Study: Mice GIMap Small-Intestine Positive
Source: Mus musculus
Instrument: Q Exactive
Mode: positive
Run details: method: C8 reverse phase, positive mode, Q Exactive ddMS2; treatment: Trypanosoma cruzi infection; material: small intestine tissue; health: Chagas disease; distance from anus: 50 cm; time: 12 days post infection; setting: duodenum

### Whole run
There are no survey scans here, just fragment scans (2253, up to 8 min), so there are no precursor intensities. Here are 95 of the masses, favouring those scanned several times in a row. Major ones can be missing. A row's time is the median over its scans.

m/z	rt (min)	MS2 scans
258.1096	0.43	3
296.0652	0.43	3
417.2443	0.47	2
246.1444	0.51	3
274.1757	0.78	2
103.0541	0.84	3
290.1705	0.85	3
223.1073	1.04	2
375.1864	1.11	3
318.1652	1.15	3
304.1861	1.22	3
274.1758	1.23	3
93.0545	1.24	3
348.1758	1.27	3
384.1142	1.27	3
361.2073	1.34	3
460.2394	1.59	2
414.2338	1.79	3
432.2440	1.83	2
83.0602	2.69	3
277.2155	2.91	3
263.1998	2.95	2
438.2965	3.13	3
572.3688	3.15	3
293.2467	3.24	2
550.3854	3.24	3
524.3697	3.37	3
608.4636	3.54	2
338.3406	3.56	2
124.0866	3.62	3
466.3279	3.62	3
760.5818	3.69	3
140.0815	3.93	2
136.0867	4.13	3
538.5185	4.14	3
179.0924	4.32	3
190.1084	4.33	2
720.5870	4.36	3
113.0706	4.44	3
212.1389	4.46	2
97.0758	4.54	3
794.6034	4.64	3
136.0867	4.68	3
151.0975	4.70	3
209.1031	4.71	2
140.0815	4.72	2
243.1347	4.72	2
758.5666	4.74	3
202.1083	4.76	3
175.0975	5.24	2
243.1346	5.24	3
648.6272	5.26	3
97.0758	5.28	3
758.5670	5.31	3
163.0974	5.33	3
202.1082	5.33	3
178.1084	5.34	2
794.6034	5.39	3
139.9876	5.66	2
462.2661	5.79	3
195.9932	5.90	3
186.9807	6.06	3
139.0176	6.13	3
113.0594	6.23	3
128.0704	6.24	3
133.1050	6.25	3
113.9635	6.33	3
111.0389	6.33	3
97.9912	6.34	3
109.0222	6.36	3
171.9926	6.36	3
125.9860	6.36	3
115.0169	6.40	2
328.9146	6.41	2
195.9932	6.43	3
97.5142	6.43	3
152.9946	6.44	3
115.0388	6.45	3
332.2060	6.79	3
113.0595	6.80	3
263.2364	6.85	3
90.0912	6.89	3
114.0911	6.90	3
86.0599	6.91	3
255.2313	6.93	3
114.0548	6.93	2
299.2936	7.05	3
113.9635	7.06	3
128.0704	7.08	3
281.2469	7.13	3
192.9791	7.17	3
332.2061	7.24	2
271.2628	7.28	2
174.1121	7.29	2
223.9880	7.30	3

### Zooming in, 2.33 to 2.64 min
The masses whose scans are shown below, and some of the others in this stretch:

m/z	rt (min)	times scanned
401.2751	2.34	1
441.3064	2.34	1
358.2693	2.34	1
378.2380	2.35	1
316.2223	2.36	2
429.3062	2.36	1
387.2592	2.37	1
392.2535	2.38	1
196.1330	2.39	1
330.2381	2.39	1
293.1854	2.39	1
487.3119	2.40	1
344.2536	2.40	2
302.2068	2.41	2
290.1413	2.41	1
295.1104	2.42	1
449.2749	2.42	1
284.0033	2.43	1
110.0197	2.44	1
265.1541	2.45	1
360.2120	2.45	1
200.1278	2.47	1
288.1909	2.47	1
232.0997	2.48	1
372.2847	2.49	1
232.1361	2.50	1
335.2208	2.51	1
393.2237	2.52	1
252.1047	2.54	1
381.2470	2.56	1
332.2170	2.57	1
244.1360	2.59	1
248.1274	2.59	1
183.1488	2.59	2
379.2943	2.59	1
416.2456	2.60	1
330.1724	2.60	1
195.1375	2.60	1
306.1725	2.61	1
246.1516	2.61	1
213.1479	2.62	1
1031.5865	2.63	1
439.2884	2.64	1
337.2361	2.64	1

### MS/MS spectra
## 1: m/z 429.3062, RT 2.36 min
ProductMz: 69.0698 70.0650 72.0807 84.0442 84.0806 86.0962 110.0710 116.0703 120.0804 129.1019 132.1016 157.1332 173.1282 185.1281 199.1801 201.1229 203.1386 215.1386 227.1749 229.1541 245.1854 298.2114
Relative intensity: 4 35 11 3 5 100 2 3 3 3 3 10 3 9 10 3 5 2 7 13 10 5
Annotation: Likely formula C21H40N4O5 ([M+H]+, ion C21H41N4O5+). Confidence 0.98. Class: Polypeptides.
Assigned peaks:
70.0650 = C4H8N+
72.0807 = C4H10N+
84.0806 = C5H10N+
86.0962 = C5H12N+
157.1332 = C8H17N2O+
185.1281 = C9H17N2O2+
199.1801 = C11H23N2O+
203.1386 = C9H19N2O3+
227.1749 = C12H23N2O2+
229.1541 = C11H21N2O3+
245.1854 = C12H25N2O3+ (C9H16N2O2 lost)
298.2114 = C15H28N3O3+ (C6H13NO2 lost)

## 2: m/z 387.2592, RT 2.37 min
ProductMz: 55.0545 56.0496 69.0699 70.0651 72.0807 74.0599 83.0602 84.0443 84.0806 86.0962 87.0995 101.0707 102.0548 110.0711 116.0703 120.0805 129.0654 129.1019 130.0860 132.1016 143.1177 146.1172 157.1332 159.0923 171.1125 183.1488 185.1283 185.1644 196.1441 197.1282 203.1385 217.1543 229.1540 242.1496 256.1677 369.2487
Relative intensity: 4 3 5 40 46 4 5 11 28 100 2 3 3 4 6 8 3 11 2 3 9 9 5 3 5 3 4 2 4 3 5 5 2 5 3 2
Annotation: Likely formula C18H34N4O5 ([M+H]+, ion C18H35N4O5+). Confidence 0.96. Class: Polypeptides.
Assigned peaks:
55.0545 = C4H7+
69.0699 = C5H9+
70.0651 = C4H8N+
72.0807 = C4H10N+
83.0602 = C4H7N2+
84.0443 = C4H6NO+
84.0806 = C5H10N+
86.0962 = C5H12N+
110.0711 = C5H8N3+
116.0703 = C5H10NO2+
120.0805 = C8H10N+
129.1019 = C6H13N2O+
143.1177 = C7H15N2O+
146.1172 = C7H16NO2+
157.1332 = C8H17N2O+
171.1125 = C8H15N2O2+
185.1283 = C9H17N2O2+
203.1385 = C9H19N2O3+ (C9H16N2O2 lost)
217.1543 = C10H21N2O3+ (C8H14N2O2 lost)
242.1496 = C11H20N3O3+ (C7H15NO2 lost)

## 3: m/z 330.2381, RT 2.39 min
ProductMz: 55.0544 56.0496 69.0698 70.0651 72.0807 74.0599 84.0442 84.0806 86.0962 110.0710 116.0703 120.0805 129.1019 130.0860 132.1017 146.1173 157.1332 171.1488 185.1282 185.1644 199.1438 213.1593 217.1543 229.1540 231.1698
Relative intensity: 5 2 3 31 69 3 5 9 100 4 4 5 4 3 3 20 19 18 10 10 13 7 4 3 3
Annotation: Likely formula C16H31N3O4 ([M+H]+, ion C16H32N3O4+). Confidence 0.99. Class: Polypeptides.
Assigned peaks:
55.0544 = C4H7+
70.0651 = C4H8N+
72.0807 = C4H10N+
84.0442 = C4H6NO+
84.0806 = C5H10N+
86.0962 = C5H12N+
110.0710 = C5H8N3+
116.0703 = C5H10NO2+
120.0805 = C8H10N+
129.1019 = C6H13N2O+
146.1173 = C7H16NO2+ (C9H16N2O2 lost)
157.1332 = C8H17N2O+ (C8H15NO3 lost)
171.1488 = C9H19N2O+ (C7H13NO3 lost)
185.1282 = C9H17N2O2+ (C7H15NO2 lost)
185.1644 = C10H21N2O+ (C6H11NO3 lost)
199.1438 = C10H19N2O2+ (C6H13NO2 lost)
213.1593 = C11H21N2O2+ (C5H11NO2 lost)

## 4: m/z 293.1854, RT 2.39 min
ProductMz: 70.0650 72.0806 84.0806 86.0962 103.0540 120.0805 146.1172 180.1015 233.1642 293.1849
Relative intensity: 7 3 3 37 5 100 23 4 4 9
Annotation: Likely formula C16H24N2O3 ([M+H]+, ion C16H25N2O3+). Confidence 1.00. Class: Carboxylic acids and derivatives.
Assigned peaks:
70.0650 = C4H8N+
86.0962 = C5H12N+
103.0540 = C8H7+ (C8H18N2O3 lost)
120.0805 = C8H10N+ (C8H15NO3 lost)
146.1172 = C7H16NO2+ (C9H9NO lost)
293.1849 = C16H25N2O3+ (precursor)
Possible structures for C16H24N2O3 [M+H]+ (probability):
COC(=O)C(CC(C)C)NC(=O)C(N)Cc1ccccc1: 46%
COC(=O)C(Cc1ccccc1)NC(=O)C(N)CC(C)C: 7%
CCC(C)C(NC(=O)C(N)Cc1ccccc1)C(=O)OC (in silico): 3%
something else: 44%

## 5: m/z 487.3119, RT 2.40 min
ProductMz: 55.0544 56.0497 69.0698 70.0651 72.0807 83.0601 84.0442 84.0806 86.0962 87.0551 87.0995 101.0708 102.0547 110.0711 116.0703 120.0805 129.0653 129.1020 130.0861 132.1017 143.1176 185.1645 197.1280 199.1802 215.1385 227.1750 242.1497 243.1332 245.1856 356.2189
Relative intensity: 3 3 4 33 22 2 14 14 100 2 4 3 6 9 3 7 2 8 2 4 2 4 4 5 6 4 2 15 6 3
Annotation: Likely formula C23H42N4O7 ([M+H]+, ion C23H43N4O7+). Confidence 0.93.
Assigned peaks:
70.0651 = C4H8N+
72.0807 = C4H10N+
84.0442 = C4H6NO+
84.0806 = C5H10N+
86.0962 = C5H12N+
102.0547 = C4H8NO2+
110.0711 = C5H8N3+
120.0805 = C8H10N+
129.1020 = C6H13N2O+
199.1802 = C11H23N2O+
215.1385 = C10H19N2O3+
243.1332 = C11H19N2O4+
245.1856 = C12H25N2O3+

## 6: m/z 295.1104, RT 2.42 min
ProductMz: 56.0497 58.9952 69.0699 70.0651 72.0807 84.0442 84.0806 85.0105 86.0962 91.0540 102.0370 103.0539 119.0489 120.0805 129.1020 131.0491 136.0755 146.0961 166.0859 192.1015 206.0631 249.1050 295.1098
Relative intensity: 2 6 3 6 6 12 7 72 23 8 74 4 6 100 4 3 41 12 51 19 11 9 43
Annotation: Likely formula C14H18N2O3S ([M+H]+, ion C14H19N2O3S+). Confidence 0.97. Class: Carboxylic acids and derivatives.
Assigned peaks:
58.9952 = C2H3S+
70.0651 = C4H8N+
72.0807 = C4H10N+
84.0442 = C4H6NO+
84.0806 = C5H10N+
85.0105 = C4H5S+
86.0962 = C5H12N+
91.0540 = C7H7+
102.0370 = C4H8NS+ (C10H11NO3 lost)
103.0539 = C8H7+ (C6H12N2O3S lost)
119.0489 = C8H7O+ (C6H12N2O2S lost)
120.0805 = C8H10N+ (C6H9NO3S lost)
129.1020 = C6H13N2O+ (C8H6O2S lost)
136.0755 = C8H10NO+ (C6H9NO2S lost)
146.0961 = C10H12N+ (C4H7NO3S lost)
166.0859 = C9H12NO2+ (C5H7NOS lost)
192.1015 = C11H14NO2+ (C3H5NOS lost)
206.0631 = C11H12NOS+ (C3H7NO2 lost)
249.1050 = C13H17N2OS+ (CH2O2 lost)
295.1098 = C14H19N2O3S+ (precursor)

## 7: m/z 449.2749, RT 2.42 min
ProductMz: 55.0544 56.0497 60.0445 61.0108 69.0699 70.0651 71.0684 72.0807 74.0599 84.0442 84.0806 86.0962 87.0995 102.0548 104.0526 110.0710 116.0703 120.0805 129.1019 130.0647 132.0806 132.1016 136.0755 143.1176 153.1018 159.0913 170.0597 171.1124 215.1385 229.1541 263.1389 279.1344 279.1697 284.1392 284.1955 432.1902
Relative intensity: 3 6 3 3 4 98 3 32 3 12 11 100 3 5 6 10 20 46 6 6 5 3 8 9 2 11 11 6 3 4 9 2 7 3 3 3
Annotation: Ion formula C23H37N4O5+; adduct and structure open. Another ion of the same compound would help confirm this. Confidence 0.94.
Assigned peaks:
56.0497 = C3H6N+
69.0699 = C5H9+
70.0651 = C4H8N+
72.0807 = C4H10N+
84.0442 = C4H6NO+
84.0806 = C5H10N+
86.0962 = C5H12N+
102.0548 = C4H8NO2+
110.0710 = C5H8N3+
116.0703 = C5H10NO2+
120.0805 = C8H10N+
129.1019 = C6H13N2O+
130.0647 = C9H8N+
132.0806 = C9H10N+
136.0755 = C8H10NO+
143.1176 = C7H15N2O+
159.0913 = C10H11N2+
170.0597 = C11H8NO+
171.1124 = C8H15N2O2+
263.1389 = C14H19N2O3+ (C9H18N2O2 lost)
279.1697 = C15H23N2O3+ (C8H14N2O2 lost)

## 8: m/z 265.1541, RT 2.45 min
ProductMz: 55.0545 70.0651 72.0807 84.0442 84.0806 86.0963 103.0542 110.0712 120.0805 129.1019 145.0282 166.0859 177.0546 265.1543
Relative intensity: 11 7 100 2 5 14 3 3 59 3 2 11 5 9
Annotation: Formula C14H20N2O3, ion [M+H]+. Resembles Valylphenylalanine (CC(C)C(N)C(=O)NC(Cc1ccccc1)C(=O)O) but not peak for peak; possibly an isomer. (Organic acids and derivatives / Carboxylic acids and derivatives).
Assigned peaks:
55.0545 = C4H7+
70.0651 = C4H8N+ (C10H13NO3 lost)
72.0807 = C4H10N+ (C10H11NO3 lost)
84.0806 = C5H10N+ (C9H11NO3 lost)
86.0963 = C5H12N+ (C9H9NO3 lost)
120.0805 = C8H10N+ (C6H11NO3 lost)
166.0859 = C9H12NO2+ (C5H9NO lost)
265.1543 = C14H21N2O3+ (precursor)

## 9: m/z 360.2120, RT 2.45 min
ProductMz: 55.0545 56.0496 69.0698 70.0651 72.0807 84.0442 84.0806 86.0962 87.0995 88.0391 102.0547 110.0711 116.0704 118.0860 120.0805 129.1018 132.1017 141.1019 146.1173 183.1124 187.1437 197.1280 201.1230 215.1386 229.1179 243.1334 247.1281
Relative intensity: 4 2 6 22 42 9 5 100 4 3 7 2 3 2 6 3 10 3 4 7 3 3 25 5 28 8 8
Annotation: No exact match. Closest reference: Leu-Glu, CC(C)CC(N)C(=O)NC(CCC(=O)O)C(=O)O ([M+H]+ 261.1445), shifted by +99.0684 (+C5H9NO). Formula C16H29N3O6, [M+H]+. Treat the relationship as a lead only.
Assigned peaks:
69.0698 = C5H9+
70.0651 = C4H8N+
72.0807 = C4H10N+
84.0442 = C4H6NO+
84.0806 = C5H10N+
86.0962 = C5H12N+
102.0547 = C4H8NO2+
110.0711 = C5H8N3+
116.0704 = C5H10NO2+
118.0860 = C5H12NO2+
129.1018 = C6H13N2O+
183.1124 = C9H15N2O2+ (C7H15NO4 lost)
201.1230 = C9H17N2O3+ (C7H13NO3 lost)
215.1386 = C10H19N2O3+ (C6H11NO3 lost)
229.1179 = C10H17N2O4+ (C6H13NO2 lost)
243.1334 = C11H19N2O4+ (C5H11NO2 lost)
247.1281 = C10H19N2O5+ (C6H11NO lost)

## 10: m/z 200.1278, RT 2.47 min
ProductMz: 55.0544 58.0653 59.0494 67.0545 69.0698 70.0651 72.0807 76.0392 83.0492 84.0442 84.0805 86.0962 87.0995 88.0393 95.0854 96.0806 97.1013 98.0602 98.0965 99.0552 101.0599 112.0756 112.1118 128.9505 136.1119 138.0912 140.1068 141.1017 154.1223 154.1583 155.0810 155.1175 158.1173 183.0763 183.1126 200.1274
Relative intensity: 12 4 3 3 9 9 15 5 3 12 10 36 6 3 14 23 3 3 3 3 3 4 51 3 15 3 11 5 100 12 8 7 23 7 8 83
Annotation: Likely formula C10H17NO3 ([M+H]+, ion C10H18NO3+). Confidence 0.77. Class: Carboxylic acids and derivatives.
Assigned peaks:
55.0544 = C4H7+ (C6H11NO3 lost)
69.0698 = C5H9+ (C5H9NO3 lost)
70.0651 = C4H8N+ (C6H10O3 lost)
72.0807 = C4H10N+ (C6H8O3 lost)
76.0392 = C2H6NO2+ (C8H12O lost)
84.0442 = C4H6NO+ (C6H12O2 lost)
84.0805 = C5H10N+ (C5H8O3 lost)
86.0962 = C5H12N+ (C5H6O3 lost)
95.0854 = C7H11+ (C3H7NO3 lost)
96.0806 = C6H10N+ (C4H8O3 lost)
112.0756 = C6H10NO+ (C4H8O2 lost)
112.1118 = C7H14N+ (C3H4O3 lost)
136.1119 = C9H14N+ (CH2O2 + H2O lost)
140.1068 = C8H14NO+ (C2H4O2 lost)
154.1223 = C9H16NO+ (CH2O2 lost)
158.1173 = C8H16NO2+ (C2H2O lost)
200.1274 = C10H18NO3+ (precursor)
Possible structures for C10H17NO3 [M+H]+ (probability):
3-methyl-2-[[(Z)-4-oxopent-2-en-2-yl]amino]butanoic acid, CC(=O)C=C(C)NC(C(=O)O)C(C)C: 45%
something else: 55%

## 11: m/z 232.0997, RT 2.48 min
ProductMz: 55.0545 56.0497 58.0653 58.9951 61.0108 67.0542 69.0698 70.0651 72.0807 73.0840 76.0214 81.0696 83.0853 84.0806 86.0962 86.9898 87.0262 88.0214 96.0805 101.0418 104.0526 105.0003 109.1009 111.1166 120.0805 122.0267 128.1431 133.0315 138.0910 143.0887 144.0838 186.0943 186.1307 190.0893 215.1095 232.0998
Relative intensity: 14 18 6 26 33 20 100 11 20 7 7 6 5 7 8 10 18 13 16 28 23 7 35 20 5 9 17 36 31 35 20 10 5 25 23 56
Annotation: Ion formula C10H18NO3S+; adduct and structure open. Confidence 0.94. Class: Carboxylic acids and derivatives. A better scan would help confirm this.
Assigned peaks:
55.0545 = C4H7+ (C6H11NO3S lost)
56.0497 = C3H6N+ (C7H12O3S lost)
58.0653 = C3H8N+ (C7H10O3S lost)
58.9951 = C2H3S+ (C8H15NO3 lost)
61.0108 = C2H5S+ (C8H13NO3 lost)
67.0542 = C5H7+ (C5H11NO3S lost)
69.0698 = C5H9+ (C5H9NO3S lost)
70.0651 = C4H8N+ (C6H10O3S lost)
72.0807 = C4H10N+ (C6H8O3S lost)
76.0214 = C2H6NS+ (C8H12O3 lost)
81.0696 = C6H9+ (C4H9NO3S lost)
83.0853 = C6H11+ (C4H7NO3S lost)
84.0806 = C5H10N+ (C5H8O3S lost)
86.0962 = C5H12N+ (C5H6O3S lost)
86.9898 = C3H3OS+ (C7H15NO2 lost)
87.0262 = C4H7S+ (C6H11NO3 lost)
88.0214 = C3H6NS+ (C7H12O3 lost)
96.0805 = C6H10N+ (C4H8O3S lost)
101.0418 = C5H9S+ (C5H9NO3 lost)
104.0526 = C4H10NS+ (C6H8O3 lost)
105.0003 = C3H5O2S+ (C7H13NO lost)
109.1009 = C8H13+ (C2H5NO3S lost)
111.1166 = C8H15+ (C2H3NO3S lost)
120.0805 = C8H10N+
122.0267 = C3H8NO2S+ (C7H10O lost)
128.1431 = C8H18N+ (C2O3S lost)
133.0315 = C5H9O2S+ (C5H9NO lost)
138.0910 = C8H12NO+ (C2H6O2S lost)
143.0887 = C8H15S+ (C2H3NO3 lost)
144.0838 = C7H14NS+ (C3H4O3 lost)
186.0943 = C9H16NOS+ (CH2O2 lost)
190.0893 = C8H16NO2S+ (C2H2O lost)
232.0998 = C10H18NO3S+ (precursor)
Possible structures for C10H17NO3S [M+H]+ (probability):
CSCCC(NC(C)=CC(C)=O)C(=O)O (in silico): 14%
something else: 86%

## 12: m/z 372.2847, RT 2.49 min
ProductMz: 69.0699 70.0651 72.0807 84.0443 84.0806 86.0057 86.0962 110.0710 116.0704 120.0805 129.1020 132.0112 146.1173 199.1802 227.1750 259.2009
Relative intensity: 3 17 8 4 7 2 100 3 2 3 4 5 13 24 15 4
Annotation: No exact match. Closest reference: isoleucylisoleucyllysine, CCC(C)C(N)C(=O)NC(C(=O)NC(CCCCN)C(=O)O)C(C)CC ([M+H]+ 373.2809), shifted by -0.9952 (+CH -N). Ion C19H38N3O4+, neutral C19H37N3O4. The scaffold is a hypothesis.
Assigned peaks:
69.0699 = C5H9+
70.0651 = C4H8N+
72.0807 = C4H10N+
84.0443 = C4H6NO+
84.0806 = C5H10N+
86.0962 = C5H12N+
110.0710 = C5H8N3+
116.0704 = C5H10NO2+
120.0805 = C8H10N+
129.1020 = C6H13N2O+
146.1173 = C7H16NO2+
199.1802 = C11H23N2O+ (C8H15NO3 lost)
227.1750 = C12H23N2O2+ (C7H15NO2 lost)
259.2009 = C13H27N2O3+ (C6H11NO lost)

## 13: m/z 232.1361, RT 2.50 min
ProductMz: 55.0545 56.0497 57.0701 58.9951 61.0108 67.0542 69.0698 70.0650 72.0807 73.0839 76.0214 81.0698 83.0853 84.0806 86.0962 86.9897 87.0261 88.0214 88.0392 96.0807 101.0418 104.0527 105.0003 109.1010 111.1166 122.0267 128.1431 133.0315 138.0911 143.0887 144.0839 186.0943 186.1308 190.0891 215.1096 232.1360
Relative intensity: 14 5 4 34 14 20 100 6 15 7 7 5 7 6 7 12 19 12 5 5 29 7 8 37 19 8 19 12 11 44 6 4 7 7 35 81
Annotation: Likely formula C11H21NO2S ([M+H]+, ion C11H22NO2S+). Confidence 0.95.
Assigned peaks:
55.0545 = C4H7+ (C7H15NO2S lost)
56.0497 = C3H6N+ (C8H16O2S lost)
58.9951 = C2H3S+ (C9H19NO2 lost)
61.0108 = C2H5S+ (C9H17NO2 lost)
67.0542 = C5H7+ (C6H15NO2S lost)
69.0698 = C5H9+ (C6H13NO2S lost)
70.0650 = C4H8N+ (C7H14O2S lost)
72.0807 = C4H10N+ (C7H12O2S lost)
76.0214 = C2H6NS+ (C9H16O2 lost)
81.0698 = C6H9+ (C5H13NO2S lost)
83.0853 = C6H11+ (C5H11NO2S lost)
84.0806 = C5H10N+ (C6H12O2S lost)
86.0962 = C5H12N+ (C6H10O2S lost)
86.9897 = C3H3OS+ (C8H19NO lost)
87.0261 = C4H7S+ (C7H15NO2 lost)
88.0214 = C3H6NS+ (C8H16O2 lost)
88.0392 = C3H6NO2+ (C8H16S lost)
96.0807 = C6H10N+ (C5H12O2S lost)
101.0418 = C5H9S+ (C6H13NO2 lost)
104.0527 = C4H10NS+ (C7H12O2 lost)
105.0003 = C3H5O2S+ (C8H17N lost)
109.1010 = C8H13+ (C3H9NO2S lost)
111.1166 = C8H15+ (C3H7NO2S lost)
122.0267 = C3H8NO2S+ (C8H14 lost)
128.1431 = C8H18N+ (C3H4O2S lost)
133.0315 = C5H9O2S+ (C6H13N lost)
138.0911 = C8H12NO+
143.0887 = C8H15S+ (C3H7NO2 lost)
144.0839 = C7H14NS+ (C4H8O2 lost)
186.0943 = C9H16NOS+ (C2H6O lost)
186.1308 = C10H20NS+ (CH2O2 lost)
190.0891 = C8H16NO2S+ (C3H6 lost)
215.1096 = C11H19O2S+ (NH3 lost)
232.1360 = C11H22NO2S+ (precursor)
Possible structures for C11H21NO2S [M+H]+ (probability):
2-heptan-3-yl-1,3-thiazolidine-4-carboxylic acid, CCCCC(CC)C1NC(C(=O)O)CS1: 29%
2-heptyl-1,3-thiazolidine-4-carboxylic acid, CCCCCCCC1NC(C(=O)O)CS1: 18%
CCCCCC(C)C1NC(C(=O)O)CS1 (in silico): 3%
something else: 50%

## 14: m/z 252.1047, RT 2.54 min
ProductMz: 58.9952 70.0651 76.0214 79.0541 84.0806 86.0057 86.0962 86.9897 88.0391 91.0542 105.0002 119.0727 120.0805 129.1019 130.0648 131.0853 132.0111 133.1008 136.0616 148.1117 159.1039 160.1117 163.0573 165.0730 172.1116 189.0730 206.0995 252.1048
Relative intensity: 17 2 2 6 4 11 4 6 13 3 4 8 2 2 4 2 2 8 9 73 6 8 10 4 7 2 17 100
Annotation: Likely formula C13H17NO2S ([M+H]+, ion C13H18NO2S+). Confidence 0.96. Class: Carboxylic acids and derivatives.
Assigned peaks:
58.9952 = C2H3S+ (C11H15NO2 lost)
79.0541 = C6H7+ (C7H11NO2S lost)
84.0806 = C5H10N+ (C8H8O2S lost)
86.0057 = C3H4NS+ (C10H14O2 lost)
86.0962 = C5H12N+ (C8H6O2S lost)
86.9897 = C3H3OS+ (C10H15NO lost)
88.0391 = C3H6NO2+ (C10H12S lost)
105.0002 = C3H5O2S+ (C10H13N lost)
119.0727 = C8H9N+•
130.0648 = C9H8N+ (C4H10O2S lost)
133.1008 = C10H13+ (C3H5NO2S lost)
148.1117 = C10H14N+ (C3H4O2S lost)
160.1117 = C11H14N+ (C2H4O2S lost)
163.0573 = C10H11S+ (C3H7NO2 lost)
165.0730 = C10H13S+ (C3H5NO2 lost)
172.1116 = C12H14N+ (CH4O2S lost)
206.0995 = C12H16NS+ (CH2O2 lost)
252.1048 = C13H18NO2S+ (precursor)
Possible structures for C13H17NO2S [M+H]+ (probability):
CCCc1ccc(C2NC(C(=O)O)CS2)cc1 (in silico): 21%
something else: 79%

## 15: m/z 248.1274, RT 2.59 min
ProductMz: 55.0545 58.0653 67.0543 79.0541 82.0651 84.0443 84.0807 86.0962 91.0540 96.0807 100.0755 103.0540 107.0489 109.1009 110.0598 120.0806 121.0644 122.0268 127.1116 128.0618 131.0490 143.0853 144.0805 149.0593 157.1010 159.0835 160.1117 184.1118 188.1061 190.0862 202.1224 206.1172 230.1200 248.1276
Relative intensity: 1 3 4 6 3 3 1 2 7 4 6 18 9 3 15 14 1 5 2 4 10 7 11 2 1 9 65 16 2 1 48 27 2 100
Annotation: Likely formula C14H17NO3 ([M+H]+, ion C14H18NO3+). Confidence 0.97. Class: Carboxylic acids and derivatives.
Assigned peaks:
58.0653 = C3H8N+ (C11H10O3 lost)
67.0543 = C5H7+ (C9H11NO3 lost)
79.0541 = C6H7+ (C8H11NO3 lost)
82.0651 = C5H8N+ (C9H10O3 lost)
84.0443 = C4H6NO+ (C10H12O2 lost)
91.0540 = C7H7+ (C7H11NO3 lost)
96.0807 = C6H10N+ (C8H8O3 lost)
100.0755 = C5H10NO+ (C9H8O2 lost)
103.0540 = C8H7+ (C6H11NO3 lost)
107.0489 = C7H7O+ (C7H11NO2 lost)
110.0598 = C6H8NO+ (C8H10O2 lost)
120.0806 = C8H10N+ (C6H8O3 lost)
131.0490 = C9H7O+ (C5H11NO2 lost)
143.0853 = C11H11+ (C3H7NO3 lost)
144.0805 = C10H10N+ (C4H8O3 lost)
160.1117 = C11H14N+ (C3H4O3 lost)
184.1118 = C13H14N+ (CH2O2 + H2O lost)
202.1224 = C13H16NO+ (CH2O2 lost)
206.1172 = C12H16NO2+ (C2H2O lost)
248.1276 = C14H18NO3+ (precursor)
Possible structures for C14H17NO3 [M+H]+ (probability):
2-(4-oxopent-2-en-2-ylamino)-3-phenylpropanoic acid, CC(=O)C=C(C)NC(Cc1ccccc1)C(=O)O: 44%
something else: 56%

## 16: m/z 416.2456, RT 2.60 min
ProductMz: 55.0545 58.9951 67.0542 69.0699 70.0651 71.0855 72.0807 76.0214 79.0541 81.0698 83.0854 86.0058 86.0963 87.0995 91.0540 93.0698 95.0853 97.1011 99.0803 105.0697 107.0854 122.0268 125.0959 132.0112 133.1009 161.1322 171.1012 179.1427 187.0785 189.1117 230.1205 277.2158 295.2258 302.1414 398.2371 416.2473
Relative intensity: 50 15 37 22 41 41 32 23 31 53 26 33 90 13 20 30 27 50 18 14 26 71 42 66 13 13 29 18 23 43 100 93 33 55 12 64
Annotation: Likely formula C21H37NO5S ([M+H]+, ion C21H38NO5S+). Confidence 0.74.
Assigned peaks:
55.0545 = C4H7+
58.9951 = C2H3S+
67.0542 = C5H7+
69.0699 = C5H9+
70.0651 = C4H8N+
71.0855 = C5H11+
72.0807 = C4H10N+
76.0214 = C2H6NS+
79.0541 = C6H7+
81.0698 = C6H9+
83.0854 = C6H11+
86.0058 = C3H4NS+
86.0963 = C5H12N+
91.0540 = C7H7+
93.0698 = C7H9+
95.0853 = C7H11+
97.1011 = C7H13+
99.0803 = C6H11O+
105.0697 = C8H9+
107.0854 = C8H11+
122.0268 = C3H8NO2S+
125.0959 = C8H13O+
132.0112 = C4H6NO2S+
133.1009 = C10H13+
161.1322 = C12H17+
171.1012 = C9H15O3+
179.1427 = C12H19O+
187.0785 = C9H15O2S+
189.1117 = C9H17O4+
230.1205 = C11H20NO2S+ (C10H18O3 lost)
277.2158 = C18H29O2+ (C3H9NO3S lost)
295.2258 = C18H31O3+ (C3H7NO2S lost)
302.1414 = C14H24NO4S+ (C7H14O lost)
416.2473 = C21H38NO5S+ (precursor)

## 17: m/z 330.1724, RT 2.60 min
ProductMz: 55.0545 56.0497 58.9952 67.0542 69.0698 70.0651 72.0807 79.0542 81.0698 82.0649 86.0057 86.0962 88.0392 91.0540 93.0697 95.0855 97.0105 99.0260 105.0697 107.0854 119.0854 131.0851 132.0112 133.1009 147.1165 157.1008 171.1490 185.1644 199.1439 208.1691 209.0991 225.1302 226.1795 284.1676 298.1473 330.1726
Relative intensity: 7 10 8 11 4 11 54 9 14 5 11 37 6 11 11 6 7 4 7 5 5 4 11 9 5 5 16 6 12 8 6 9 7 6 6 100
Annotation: Tentative composition C16H28NO4S+. Confidence 0.69.
Assigned peaks:
55.0545 = C4H7+
56.0497 = C3H6N+
58.9952 = C2H3S+
67.0542 = C5H7+
69.0698 = C5H9+
70.0651 = C4H8N+
72.0807 = C4H10N+
79.0542 = C6H7+
81.0698 = C6H9+
82.0649 = C5H8N+
86.0057 = C3H4NS+
86.0962 = C5H12N+
88.0392 = C3H6NO2+
91.0540 = C7H7+
93.0697 = C7H9+
95.0855 = C7H11+
97.0105 = C5H5S+
99.0260 = C5H7S+
105.0697 = C8H9+
107.0854 = C8H11+
119.0854 = C9H11+
131.0851 = C10H11+
132.0112 = C4H6NO2S+ (C12H22O2 lost)
133.1009 = C10H13+ (C6H15NO4S lost)
147.1165 = C11H15+ (C5H13NO4S lost)
157.1008 = C12H13+
208.1691 = C13H22NO+ (C3H6O3S lost)
209.0991 = C12H17OS+ (C4H11NO3 lost)
225.1302 = C13H21OS+ (C3H7NO3 lost)
226.1795 = C13H24NO2+ (C3H4O2S lost)
284.1676 = C15H26NO2S+ (CH2O2 lost)
298.1473 = C15H24NO3S+ (CH4O lost)
330.1726 = C16H28NO4S+ (precursor)

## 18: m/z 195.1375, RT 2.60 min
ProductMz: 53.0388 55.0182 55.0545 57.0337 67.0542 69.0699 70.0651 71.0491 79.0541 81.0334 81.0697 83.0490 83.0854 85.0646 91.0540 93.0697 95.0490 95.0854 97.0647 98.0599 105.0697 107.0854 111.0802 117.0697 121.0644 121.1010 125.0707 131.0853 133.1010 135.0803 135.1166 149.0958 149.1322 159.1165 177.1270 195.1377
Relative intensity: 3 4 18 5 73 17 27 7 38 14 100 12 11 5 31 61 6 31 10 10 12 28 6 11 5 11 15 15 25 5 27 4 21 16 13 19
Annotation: Precursor ion composition C12H19O2+; no structure assigned.
Assigned peaks:
55.0182 = C3H3O+ (C9H16O lost)
55.0545 = C4H7+ (C8H12O2 lost)
57.0337 = C3H5O+ (C9H14O lost)
67.0542 = C5H7+ (C7H12O2 lost)
69.0699 = C5H9+ (C7H10O2 lost)
71.0491 = C4H7O+ (C8H12O lost)
79.0541 = C6H7+ (C6H12O2 lost)
81.0334 = C5H5O+ (C7H14O lost)
81.0697 = C6H9+ (C6H10O2 lost)
83.0490 = C5H7O+ (C7H12O lost)
83.0854 = C6H11+ (C6H8O2 lost)
85.0646 = C5H9O+ (C7H10O lost)
91.0540 = C7H7+ (C5H12O2 lost)
93.0697 = C7H9+ (C5H10O2 lost)
95.0490 = C6H7O+ (C6H12O lost)
95.0854 = C7H11+ (C5H8O2 lost)
97.0647 = C6H9O+ (C6H10O lost)
105.0697 = C8H9+ (C4H10O2 lost)
107.0854 = C8H11+ (C4H8O2 lost)
111.0802 = C7H11O+ (C5H8O lost)
117.0697 = C9H9+
121.0644 = C8H9O+ (C4H10O lost)
121.1010 = C9H13+ (C3H6O2 lost)
131.0853 = C10H11+
133.1010 = C10H13+ (C2H6O2 lost)
135.0803 = C9H11O+ (C3H8O lost)
135.1166 = C10H15+ (C2H4O2 lost)
149.0958 = C10H13O+ (C2H6O lost)
149.1322 = C11H17+ (CH2O2 lost)
159.1165 = C12H15+ (2 H2O lost)
177.1270 = C12H17O+ (H2O lost)
195.1377 = C12H19O2+ (precursor)

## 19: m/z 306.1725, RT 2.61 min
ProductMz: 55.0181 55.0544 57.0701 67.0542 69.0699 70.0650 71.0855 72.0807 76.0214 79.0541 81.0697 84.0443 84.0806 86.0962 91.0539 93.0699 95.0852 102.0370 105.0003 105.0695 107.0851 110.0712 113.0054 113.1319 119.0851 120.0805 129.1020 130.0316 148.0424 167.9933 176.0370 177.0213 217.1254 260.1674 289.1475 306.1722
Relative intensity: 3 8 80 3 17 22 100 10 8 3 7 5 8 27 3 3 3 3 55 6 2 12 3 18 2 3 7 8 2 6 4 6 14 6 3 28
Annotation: Likely formula C14H27NO4S ([M+H]+, ion C14H28NO4S+). Confidence 0.95. Class: Carboxylic acids and derivatives.
Assigned peaks:
55.0544 = C4H7+
57.0701 = C4H9+
69.0699 = C5H9+
70.0650 = C4H8N+
71.0855 = C5H11+
72.0807 = C4H10N+
76.0214 = C2H6NS+
81.0697 = C6H9+
84.0443 = C4H6NO+
84.0806 = C5H10N+
86.0962 = C5H12N+
105.0003 = C3H5O2S+
105.0695 = C8H9+
113.1319 = C8H17+ (C6H11NO4S lost)
130.0316 = C5H8NOS+ (C9H20O3 lost)
177.0213 = C6H9O4S+ (C8H19N lost)
217.1254 = C11H21O2S+ (C3H7NO2 lost)
260.1674 = C13H26NO2S+ (CH2O2 lost)
306.1722 = C14H28NO4S+ (precursor)
Possible structures for C14H27NO4S [M+H]+ (probability):
CCCCC(CC)COC(=O)CCSCC(N)C(=O)O (in silico): 17%
CC(C)CCCCCOC(=O)CCSCC(N)C(=O)O (in silico): 3%
CCCCCCCCOC(=O)CCSCC(N)C(=O)O (in silico): 3%
something else: 77%

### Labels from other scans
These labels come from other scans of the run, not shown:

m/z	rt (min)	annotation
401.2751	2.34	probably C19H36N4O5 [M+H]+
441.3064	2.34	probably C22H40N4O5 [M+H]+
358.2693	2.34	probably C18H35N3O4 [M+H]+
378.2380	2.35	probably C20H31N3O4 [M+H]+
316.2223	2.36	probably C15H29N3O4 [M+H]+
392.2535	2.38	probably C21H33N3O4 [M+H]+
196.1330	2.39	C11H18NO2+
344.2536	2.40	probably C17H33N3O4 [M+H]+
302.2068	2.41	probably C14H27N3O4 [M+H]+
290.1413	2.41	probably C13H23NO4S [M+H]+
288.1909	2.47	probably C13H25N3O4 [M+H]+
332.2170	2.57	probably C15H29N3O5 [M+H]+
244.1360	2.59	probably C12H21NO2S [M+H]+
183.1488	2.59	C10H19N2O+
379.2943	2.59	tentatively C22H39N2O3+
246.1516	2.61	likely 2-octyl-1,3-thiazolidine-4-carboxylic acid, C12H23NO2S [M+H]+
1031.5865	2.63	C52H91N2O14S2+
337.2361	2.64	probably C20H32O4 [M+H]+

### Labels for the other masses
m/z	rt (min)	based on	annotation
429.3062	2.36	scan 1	probably C21H40N4O5 [M+H]+
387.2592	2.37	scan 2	probably C18H34N4O5 [M+H]+
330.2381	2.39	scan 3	probably C16H31N3O4 [M+H]+
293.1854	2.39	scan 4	probably C16H24N2O3 [M+H]+
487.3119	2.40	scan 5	probably C23H42N4O7 [M+H]+
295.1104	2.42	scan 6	probably C14H18N2O3S [M+H]+
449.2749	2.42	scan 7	probably C23H37N4O5+
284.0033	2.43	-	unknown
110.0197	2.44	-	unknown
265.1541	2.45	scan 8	tentatively Valylphenylalanine or an isomer, C14H20N2O3 [M+H]+
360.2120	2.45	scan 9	probably C16H29N3O6 [M+H]+
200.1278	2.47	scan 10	probably C10H17NO3 [M+H]+
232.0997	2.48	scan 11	probably C10H18NO3S+
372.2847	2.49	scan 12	probably C19H37N3O4 [M+H]+
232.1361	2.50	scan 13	probably C11H21NO2S [M+H]+
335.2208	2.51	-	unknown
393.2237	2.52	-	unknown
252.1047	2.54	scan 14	probably C13H17NO2S [M+H]+
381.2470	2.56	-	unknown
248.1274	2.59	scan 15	probably C14H17NO3 [M+H]+
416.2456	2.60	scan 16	probably C21H37NO5S [M+H]+
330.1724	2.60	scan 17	tentatively C16H28NO4S+
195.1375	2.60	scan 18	C12H19O2+
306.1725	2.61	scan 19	probably C14H27NO4S [M+H]+
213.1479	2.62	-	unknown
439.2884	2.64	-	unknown